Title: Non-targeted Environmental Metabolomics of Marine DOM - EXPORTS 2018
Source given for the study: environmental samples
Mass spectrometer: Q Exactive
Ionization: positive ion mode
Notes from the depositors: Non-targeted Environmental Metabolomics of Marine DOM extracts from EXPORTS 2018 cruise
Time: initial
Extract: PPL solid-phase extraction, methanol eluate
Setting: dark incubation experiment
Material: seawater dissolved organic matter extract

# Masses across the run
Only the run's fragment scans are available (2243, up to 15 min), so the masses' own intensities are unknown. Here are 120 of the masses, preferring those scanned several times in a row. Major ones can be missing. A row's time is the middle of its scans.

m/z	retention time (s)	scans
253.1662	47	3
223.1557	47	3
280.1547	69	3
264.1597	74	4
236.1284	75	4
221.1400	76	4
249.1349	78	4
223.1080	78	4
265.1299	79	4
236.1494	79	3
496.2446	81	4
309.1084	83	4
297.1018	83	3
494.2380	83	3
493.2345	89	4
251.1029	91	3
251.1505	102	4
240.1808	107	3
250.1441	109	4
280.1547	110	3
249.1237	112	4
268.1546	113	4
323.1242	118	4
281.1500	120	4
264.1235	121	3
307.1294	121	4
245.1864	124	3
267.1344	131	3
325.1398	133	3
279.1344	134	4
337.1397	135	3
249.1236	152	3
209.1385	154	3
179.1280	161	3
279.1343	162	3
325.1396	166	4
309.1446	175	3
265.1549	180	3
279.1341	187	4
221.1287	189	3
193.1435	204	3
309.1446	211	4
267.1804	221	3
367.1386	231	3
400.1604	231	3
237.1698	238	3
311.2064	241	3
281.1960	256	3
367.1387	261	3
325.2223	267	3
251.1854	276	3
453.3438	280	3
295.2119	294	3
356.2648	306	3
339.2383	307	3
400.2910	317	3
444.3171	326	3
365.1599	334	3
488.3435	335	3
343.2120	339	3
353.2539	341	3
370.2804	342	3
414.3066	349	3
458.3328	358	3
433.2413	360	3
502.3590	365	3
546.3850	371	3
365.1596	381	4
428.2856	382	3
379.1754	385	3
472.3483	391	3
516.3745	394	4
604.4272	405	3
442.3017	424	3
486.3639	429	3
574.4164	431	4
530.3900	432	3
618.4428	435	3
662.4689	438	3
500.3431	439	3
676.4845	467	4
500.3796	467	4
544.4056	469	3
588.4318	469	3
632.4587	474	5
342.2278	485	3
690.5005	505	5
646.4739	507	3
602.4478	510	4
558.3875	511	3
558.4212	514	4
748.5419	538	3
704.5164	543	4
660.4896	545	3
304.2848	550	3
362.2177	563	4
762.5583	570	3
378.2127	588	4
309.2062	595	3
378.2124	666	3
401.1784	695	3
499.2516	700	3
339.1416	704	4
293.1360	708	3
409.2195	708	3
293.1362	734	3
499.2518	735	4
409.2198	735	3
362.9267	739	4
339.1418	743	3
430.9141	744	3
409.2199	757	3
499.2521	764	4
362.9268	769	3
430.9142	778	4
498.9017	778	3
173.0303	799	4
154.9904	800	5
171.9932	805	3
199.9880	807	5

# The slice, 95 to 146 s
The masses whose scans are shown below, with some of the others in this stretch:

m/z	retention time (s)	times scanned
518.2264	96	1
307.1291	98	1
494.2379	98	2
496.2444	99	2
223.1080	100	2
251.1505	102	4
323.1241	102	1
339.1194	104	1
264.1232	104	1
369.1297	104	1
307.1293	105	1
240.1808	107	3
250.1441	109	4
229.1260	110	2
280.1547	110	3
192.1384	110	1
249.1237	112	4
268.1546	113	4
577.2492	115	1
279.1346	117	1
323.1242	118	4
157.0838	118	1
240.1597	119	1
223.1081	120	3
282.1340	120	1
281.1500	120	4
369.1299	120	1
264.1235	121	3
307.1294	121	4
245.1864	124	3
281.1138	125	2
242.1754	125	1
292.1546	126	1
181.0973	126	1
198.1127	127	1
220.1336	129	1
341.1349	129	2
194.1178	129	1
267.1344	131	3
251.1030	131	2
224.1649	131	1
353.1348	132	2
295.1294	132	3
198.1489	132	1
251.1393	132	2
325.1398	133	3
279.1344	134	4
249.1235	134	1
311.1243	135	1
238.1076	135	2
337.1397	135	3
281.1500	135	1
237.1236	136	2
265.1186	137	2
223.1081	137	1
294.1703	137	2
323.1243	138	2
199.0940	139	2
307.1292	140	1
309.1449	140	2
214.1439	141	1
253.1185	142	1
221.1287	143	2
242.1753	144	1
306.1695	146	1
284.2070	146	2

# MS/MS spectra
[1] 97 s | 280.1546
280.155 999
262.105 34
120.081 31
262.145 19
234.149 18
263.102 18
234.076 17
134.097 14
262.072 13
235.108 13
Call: The ion is C15H22NO4+.
Peaks:
- 280.155 = precursor
- 262.145 = C15H20NO3+
- 234.149 = C14H20NO2+
- 134.097 = C9H12N+
- 120.081 = C8H10N+

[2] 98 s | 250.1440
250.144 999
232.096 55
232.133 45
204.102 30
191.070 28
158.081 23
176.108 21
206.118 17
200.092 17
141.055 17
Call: The ion is C14H20NO3+.
Peaks:
- 250.144 = precursor
- 232.133 = C14H18NO2+
- 206.118 = C12H16NO2+
- 204.102 = C12H14NO2+
- 191.070 = C11H11O3+
- 176.108 = C11H14NO+
- 158.081 = C7H12NO3+
- 141.055 = C7H9O3+

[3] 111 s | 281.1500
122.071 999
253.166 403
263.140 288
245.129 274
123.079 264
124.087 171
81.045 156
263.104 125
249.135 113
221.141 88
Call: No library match. No confident formula. Precursor loses H2O to 263.140, 2 H2O to 245.129. Fragments with one fitting formula: 124.087 C6H10N3+, 122.071 C6H8N3+, 81.045 C4H5N2+.

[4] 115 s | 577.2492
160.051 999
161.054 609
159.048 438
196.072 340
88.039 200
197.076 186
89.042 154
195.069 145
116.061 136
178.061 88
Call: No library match. No confident formula.

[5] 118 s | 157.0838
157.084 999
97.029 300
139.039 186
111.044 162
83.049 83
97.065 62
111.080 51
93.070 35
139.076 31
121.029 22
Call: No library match. No confident formula. Fragments with one fitting formula: 111.044 C6H7O2+, 97.029 C5H5O2+, 83.049 C5H7O+.

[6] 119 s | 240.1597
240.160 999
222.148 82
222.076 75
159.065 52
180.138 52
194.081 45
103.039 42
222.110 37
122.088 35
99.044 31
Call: Ion C13H22NO3+, likely [M+H]+ of C13H21NO3; structure open.
Peaks:
- 240.160 = precursor
- 222.148 = C13H20NO2+
- 180.138 = C11H18NO+
- 103.039 = C4H7O3+
- 99.044 = C5H7O2+

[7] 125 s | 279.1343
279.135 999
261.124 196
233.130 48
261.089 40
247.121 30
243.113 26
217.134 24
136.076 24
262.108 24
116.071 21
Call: The ion is C14H19N2O4+.
Peaks:
- 279.135 = precursor
- 262.108 = C14H16NO4+
- 261.124 = C14H17N2O3+
- 243.113 = C14H15N2O2+
- 233.130 = C13H17N2O2+
- 217.134 = C13H17N2O+
- 136.076 = C8H10NO+
- 116.071 = C5H10NO2+

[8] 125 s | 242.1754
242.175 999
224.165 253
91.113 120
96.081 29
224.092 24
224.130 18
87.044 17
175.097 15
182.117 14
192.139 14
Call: The ion is C13H24NO3+.
Peaks:
- 242.175 = precursor
- 224.165 = C13H22NO2+
- 192.139 = C12H18NO+
- 182.117 = C10H16NO2+
- 96.081 = C6H10N+
- 87.044 = C4H7O2+

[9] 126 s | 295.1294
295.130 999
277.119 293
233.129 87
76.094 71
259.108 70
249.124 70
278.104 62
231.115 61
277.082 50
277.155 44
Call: The ion is C14H19N2O5+.
Peaks:
- 295.130 = precursor
- 277.119 = C14H17N2O4+
- 259.108 = C14H15N2O3+
- 249.124 = C13H17N2O3+
- 233.129 = C13H17N2O2+

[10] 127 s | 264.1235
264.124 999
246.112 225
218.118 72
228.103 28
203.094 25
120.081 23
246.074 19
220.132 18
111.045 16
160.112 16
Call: The ion is C14H18NO4+.
Peaks:
- 264.124 = precursor
- 246.112 = C14H16NO3+
- 228.103 = C14H14NO2+
- 218.118 = C13H16NO2+
- 203.094 = C12H13NO2+•
- 160.112 = C11H14N+
- 120.081 = C8H10N+
- 111.045 = C6H7O2+

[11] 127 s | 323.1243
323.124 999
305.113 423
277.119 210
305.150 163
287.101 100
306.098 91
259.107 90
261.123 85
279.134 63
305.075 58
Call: The ion is C15H19N2O6+.
Peaks:
- 323.124 = precursor
- 306.098 = C15H16NO6+
- 305.113 = C15H17N2O5+
- 279.134 = C14H19N2O4+
- 277.119 = C14H17N2O4+
- 261.123 = C14H17N2O3+

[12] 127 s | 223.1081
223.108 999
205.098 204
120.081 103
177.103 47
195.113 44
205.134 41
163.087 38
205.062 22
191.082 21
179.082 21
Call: The ion is C11H15N2O3+.
Peaks:
- 223.108 = precursor
- 205.098 = C11H13N2O2+
- 195.113 = C10H15N2O2+
- 191.082 = C10H11N2O2+
- 179.082 = C9H11N2O2+
- 177.103 = C10H13N2O+
- 163.087 = C9H11N2O+
- 120.081 = C8H10N+

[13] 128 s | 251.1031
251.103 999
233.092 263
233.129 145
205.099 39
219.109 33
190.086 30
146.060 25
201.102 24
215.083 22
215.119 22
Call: The ion is C12H15N2O4+.
Peaks:
- 251.103 = precursor
- 233.092 = C12H13N2O3+
- 190.086 = C11H12NO2+
- 146.060 = C9H8NO+

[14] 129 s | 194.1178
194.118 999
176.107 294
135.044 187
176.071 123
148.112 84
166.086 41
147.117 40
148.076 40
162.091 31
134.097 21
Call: The ion is C11H16NO2+.
Peaks:
- 194.118 = precursor
- 176.107 = C11H14NO+
- 166.086 = C9H12NO2+
- 162.091 = C10H12NO+
- 148.112 = C10H14N+
- 148.076 = C9H10NO+
- 135.044 = C8H7O2+
- 134.097 = C9H12N+

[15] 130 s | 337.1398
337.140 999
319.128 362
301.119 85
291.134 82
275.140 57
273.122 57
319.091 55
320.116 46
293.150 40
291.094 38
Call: Ion C16H21N2O6+, likely [M+H]+ of C16H20N2O6; structure open.
Peaks:
- 337.140 = precursor
- 319.128 = C16H19N2O5+
- 301.119 = C16H17N2O4+
- 293.150 = C15H21N2O4+
- 291.134 = C15H19N2O4+
- 275.140 = C15H19N2O3+

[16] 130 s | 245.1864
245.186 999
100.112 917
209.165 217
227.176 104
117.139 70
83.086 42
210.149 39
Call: Ion C12H25N2O3+, likely [M+H]+ of C12H24N2O3; structure open.
Peaks:
- 245.186 = precursor
- 227.176 = C12H23N2O2+
- 210.149 = C12H20NO2+
- 209.165 = C12H21N2O+
- 117.139 = C6H17N2+
- 100.112 = C6H14N+
- 83.086 = C6H11+
Candidates for C12H24N2O3 [M+H]+, with the chance of each:
- 6-(6-aminohexylamino)-6-oxohexanoic acid, NCCCCCCNC(=O)CCCCC(=O)O (in silico): 0.22
- other: 0.78

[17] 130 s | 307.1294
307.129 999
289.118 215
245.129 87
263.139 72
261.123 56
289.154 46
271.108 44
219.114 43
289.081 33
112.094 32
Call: The ion is C15H19N2O5+.
Peaks:
- 307.129 = precursor
- 289.118 = C15H17N2O4+
- 271.108 = C15H15N2O3+
- 263.139 = C14H19N2O3+
- 245.129 = C14H17N2O2+
- 219.114 = C12H15N2O2+

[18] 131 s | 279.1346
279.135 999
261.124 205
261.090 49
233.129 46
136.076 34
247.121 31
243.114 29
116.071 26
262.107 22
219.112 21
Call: The ion is C14H19N2O4+.
Peaks:
- 279.135 = precursor
- 262.107 = C14H16NO4+
- 261.124 = C14H17N2O3+
- 233.129 = C13H17N2O2+
- 136.076 = C8H10NO+
- 116.071 = C5H10NO2+

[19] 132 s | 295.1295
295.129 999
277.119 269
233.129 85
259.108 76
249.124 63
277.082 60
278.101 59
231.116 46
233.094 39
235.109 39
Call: The ion is C14H19N2O5+.
Peaks:
- 295.129 = precursor
- 277.119 = C14H17N2O4+
- 259.108 = C14H15N2O3+
- 249.124 = C13H17N2O3+
- 233.129 = C13H17N2O2+

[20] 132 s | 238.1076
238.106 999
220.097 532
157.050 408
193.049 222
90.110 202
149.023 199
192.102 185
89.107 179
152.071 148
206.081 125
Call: The ion is C12H16NO4+.
Peaks:
- 238.106 = precursor
- 220.097 = C12H14NO3+
- 206.081 = C11H12NO3+
- 193.049 = C10H9O4+
- 192.102 = C11H14NO2+
- 157.050 = C7H9O4+
- 152.071 = C8H10NO2+
- 149.023 = C8H5O3+

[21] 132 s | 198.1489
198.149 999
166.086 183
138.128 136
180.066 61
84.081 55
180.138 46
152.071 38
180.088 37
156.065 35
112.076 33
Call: The ion is C11H20NO2+.

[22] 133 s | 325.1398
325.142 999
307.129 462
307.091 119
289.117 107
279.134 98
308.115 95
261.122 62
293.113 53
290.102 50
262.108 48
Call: The ion is C15H21N2O6+.
Peaks:
- 325.142 = precursor
- 307.129 = C15H19N2O5+
- 293.113 = C14H17N2O5+
- 290.102 = C15H16NO5+
- 279.134 = C14H19N2O4+
- 262.108 = C14H16NO4+

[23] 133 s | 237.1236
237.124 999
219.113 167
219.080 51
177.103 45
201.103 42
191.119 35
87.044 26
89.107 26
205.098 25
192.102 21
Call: The ion is C12H17N2O3+.
Peaks:
- 237.124 = precursor
- 219.113 = C12H15N2O2+
- 205.098 = C11H13N2O2+
- 201.103 = C12H13N2O+
- 192.102 = C11H14NO2+
- 191.119 = C11H15N2O+
- 177.103 = C10H13N2O+
- 89.107 = C4H13N2+
- 87.044 = C4H7O2+

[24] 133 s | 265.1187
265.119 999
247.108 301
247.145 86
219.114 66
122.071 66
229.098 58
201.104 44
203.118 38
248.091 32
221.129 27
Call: Ion formula probably C13H17N2O4+.
Peaks:
- 265.119 = precursor
- 248.091 = C13H14NO4+
- 247.108 = C13H15N2O3+
- 229.098 = C13H13N2O2+
- 221.129 = C12H17N2O2+
- 203.118 = C12H15N2O+

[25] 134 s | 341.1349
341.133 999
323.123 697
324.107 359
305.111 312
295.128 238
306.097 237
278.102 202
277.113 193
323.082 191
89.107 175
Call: The ion is C15H21N2O7+.
Peaks:
- 341.133 = precursor
- 324.107 = C15H18NO7+
- 323.123 = C15H19N2O6+
- 306.097 = C15H16NO6+
- 295.128 = C14H19N2O5+
- 278.102 = C14H16NO5+
- 89.107 = C4H13N2+

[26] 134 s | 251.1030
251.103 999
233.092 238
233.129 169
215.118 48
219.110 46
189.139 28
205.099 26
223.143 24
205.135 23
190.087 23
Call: The ion is C12H15N2O4+.

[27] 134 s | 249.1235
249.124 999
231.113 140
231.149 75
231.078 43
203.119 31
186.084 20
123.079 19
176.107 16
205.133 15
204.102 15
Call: The ion is C13H17N2O3+.

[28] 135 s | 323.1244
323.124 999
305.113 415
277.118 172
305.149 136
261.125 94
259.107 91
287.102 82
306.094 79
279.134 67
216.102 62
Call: The ion is C15H19N2O6+.
Peaks:
- 323.124 = precursor
- 305.113 = C15H17N2O5+
- 287.102 = C15H15N2O4+
- 279.134 = C14H19N2O4+
- 277.118 = C14H17N2O4+
- 216.102 = C13H14NO2+

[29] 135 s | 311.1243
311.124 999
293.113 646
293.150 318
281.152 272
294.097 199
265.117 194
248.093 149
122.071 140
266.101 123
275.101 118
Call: Ion C14H19N2O6+, likely [M+H]+ of C14H18N2O6; structure open.
Peaks:
- 311.124 = precursor
- 294.097 = C14H16NO6+
- 293.113 = C14H17N2O5+
- 265.117 = C13H17N2O4+
- 248.093 = C13H14NO4+

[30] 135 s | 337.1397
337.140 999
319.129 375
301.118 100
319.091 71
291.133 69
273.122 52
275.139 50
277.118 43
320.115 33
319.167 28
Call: Ion formula probably C16H21N2O6+.
Peaks:
- 337.140 = precursor
- 319.129 = C16H19N2O5+
- 301.118 = C16H17N2O4+
- 277.118 = C14H17N2O4+
- 275.139 = C15H19N2O3+

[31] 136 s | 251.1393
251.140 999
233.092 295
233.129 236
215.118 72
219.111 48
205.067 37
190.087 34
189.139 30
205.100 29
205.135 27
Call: The ion is C13H19N2O3+.

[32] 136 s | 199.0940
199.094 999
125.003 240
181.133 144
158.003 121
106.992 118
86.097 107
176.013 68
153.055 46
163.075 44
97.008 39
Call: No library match. No confident formula. Fragments with one fitting formula: 153.055 C8H9O3+.

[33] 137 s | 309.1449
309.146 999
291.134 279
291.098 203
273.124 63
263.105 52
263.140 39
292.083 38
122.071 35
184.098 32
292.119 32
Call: The ion is C15H21N2O5+.
Peaks:
- 309.146 = precursor
- 291.134 = C15H19N2O4+
- 273.124 = C15H17N2O3+
- 263.140 = C14H19N2O3+
- 184.098 = C9H14NO3+

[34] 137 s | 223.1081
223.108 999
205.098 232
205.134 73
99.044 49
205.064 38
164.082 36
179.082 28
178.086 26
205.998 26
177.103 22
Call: Ion C11H15N2O3+, likely [M+H]+ of C11H14N2O3; structure open.
Peaks:
- 223.108 = precursor
- 205.098 = C11H13N2O2+
- 179.082 = C9H11N2O2+
- 178.086 = C10H12NO2+
- 177.103 = C10H13N2O+
- 99.044 = C5H7O2+

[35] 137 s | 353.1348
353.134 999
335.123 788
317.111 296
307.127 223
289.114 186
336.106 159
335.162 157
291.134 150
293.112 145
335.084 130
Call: Ion formula probably C16H21N2O7+.

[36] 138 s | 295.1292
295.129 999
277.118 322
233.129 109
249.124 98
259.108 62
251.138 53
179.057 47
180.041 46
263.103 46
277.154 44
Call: The ion is C14H19N2O5+.
Peaks:
- 295.129 = precursor
- 277.118 = C14H17N2O4+
- 263.103 = C13H15N2O4+
- 259.108 = C14H15N2O3+
- 249.124 = C13H17N2O3+
- 233.129 = C13H17N2O2+

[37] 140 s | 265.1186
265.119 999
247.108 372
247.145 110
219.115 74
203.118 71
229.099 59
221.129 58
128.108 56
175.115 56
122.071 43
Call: Ion formula probably C13H17N2O4+.
Peaks:
- 265.119 = precursor
- 247.108 = C13H15N2O3+
- 221.129 = C12H17N2O2+
- 203.118 = C12H15N2O+
- 128.108 = C7H14NO+

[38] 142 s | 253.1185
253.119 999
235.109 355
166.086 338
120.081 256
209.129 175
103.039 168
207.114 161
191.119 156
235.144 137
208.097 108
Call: The ion is C12H17N2O4+.
Peaks:
- 253.119 = precursor
- 209.129 = C11H17N2O2+
- 208.097 = C11H14NO3+
- 207.114 = C11H15N2O2+
- 191.119 = C11H15N2O+
- 166.086 = C9H12NO2+
- 120.081 = C8H10N+
- 103.039 = C4H7O3+

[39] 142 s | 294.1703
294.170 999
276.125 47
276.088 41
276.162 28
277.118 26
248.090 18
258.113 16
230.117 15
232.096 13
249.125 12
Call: Ion formula probably C16H24NO4+.

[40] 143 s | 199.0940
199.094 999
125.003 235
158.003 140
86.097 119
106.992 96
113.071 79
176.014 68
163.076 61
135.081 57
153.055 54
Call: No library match. No confident formula. Fragments with one fitting formula: 153.055 C8H9O3+.

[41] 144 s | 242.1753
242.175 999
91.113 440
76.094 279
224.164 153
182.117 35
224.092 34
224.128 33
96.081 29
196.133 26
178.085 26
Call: The ion is C13H24NO3+. A better scan would help confirm this.

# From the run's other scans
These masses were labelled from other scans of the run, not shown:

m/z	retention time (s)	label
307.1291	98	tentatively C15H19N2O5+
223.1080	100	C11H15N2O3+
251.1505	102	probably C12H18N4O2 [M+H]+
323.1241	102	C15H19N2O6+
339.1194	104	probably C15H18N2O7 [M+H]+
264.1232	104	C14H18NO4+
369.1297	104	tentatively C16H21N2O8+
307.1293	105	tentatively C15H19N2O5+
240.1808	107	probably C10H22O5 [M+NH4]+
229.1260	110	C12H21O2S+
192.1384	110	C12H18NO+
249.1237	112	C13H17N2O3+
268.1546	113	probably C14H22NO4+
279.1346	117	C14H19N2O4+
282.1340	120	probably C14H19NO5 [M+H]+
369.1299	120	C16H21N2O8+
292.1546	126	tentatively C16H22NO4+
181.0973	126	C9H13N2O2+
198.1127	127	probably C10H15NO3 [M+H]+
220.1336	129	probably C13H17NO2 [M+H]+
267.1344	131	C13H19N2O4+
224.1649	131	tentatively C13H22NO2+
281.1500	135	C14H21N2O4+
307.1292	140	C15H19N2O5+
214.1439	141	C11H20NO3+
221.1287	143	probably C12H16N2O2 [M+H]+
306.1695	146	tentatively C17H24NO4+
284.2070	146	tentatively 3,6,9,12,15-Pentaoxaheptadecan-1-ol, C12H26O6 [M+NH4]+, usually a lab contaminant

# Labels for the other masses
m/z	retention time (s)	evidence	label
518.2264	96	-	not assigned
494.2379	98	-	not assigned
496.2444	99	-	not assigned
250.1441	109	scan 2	C14H20NO3+
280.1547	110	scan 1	C15H22NO4+
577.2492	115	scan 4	not assigned
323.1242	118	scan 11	C15H19N2O6+
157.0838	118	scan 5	not assigned
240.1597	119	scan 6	probably C13H21NO3 [M+H]+
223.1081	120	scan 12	C11H15N2O3+
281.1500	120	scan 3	not assigned
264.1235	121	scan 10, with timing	probably [M+H-H2O]+ of the molecule that gives 282.1340 (C14H19NO5)
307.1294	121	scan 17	C15H19N2O5+
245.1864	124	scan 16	probably C12H24N2O3 [M+H]+
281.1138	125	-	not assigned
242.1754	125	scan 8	C13H24NO3+
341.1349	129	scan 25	C15H21N2O7+
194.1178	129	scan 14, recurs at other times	C11H16NO2+ (perhaps background, or a peak's tail)
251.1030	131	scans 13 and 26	C12H15N2O4+
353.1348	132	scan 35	tentatively C16H21N2O7+
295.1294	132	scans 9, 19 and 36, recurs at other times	C14H19N2O5+ (perhaps background, or a peak's tail)
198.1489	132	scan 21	probably C11H20NO2+
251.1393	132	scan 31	probably C13H19N2O3+
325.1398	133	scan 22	C15H21N2O6+
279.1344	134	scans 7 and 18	C14H19N2O4+
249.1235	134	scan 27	probably C13H17N2O3+
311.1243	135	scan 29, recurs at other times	probably C14H18N2O6 [M+H]+ (perhaps background, or a peak's tail)
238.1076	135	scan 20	C12H16NO4+
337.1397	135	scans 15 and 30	probably C16H20N2O6 [M+H]+
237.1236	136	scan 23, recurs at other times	C12H17N2O3+ (perhaps background, or a peak's tail)
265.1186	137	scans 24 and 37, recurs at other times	tentatively C13H17N2O4+ (perhaps background, or a peak's tail)
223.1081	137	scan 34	probably C11H14N2O3 [M+H]+
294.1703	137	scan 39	tentatively C16H24NO4+
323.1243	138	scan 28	C15H19N2O6+
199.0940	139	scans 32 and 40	not assigned
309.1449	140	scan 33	C15H21N2O5+
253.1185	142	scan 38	C12H17N2O4+
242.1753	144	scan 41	probably C13H24NO3+

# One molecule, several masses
- At 120 s, 2 masses probably come from one molecule, C14H19NO5: 282.1340 [M+H]+ and 264.1235 [M+H-H2O]+.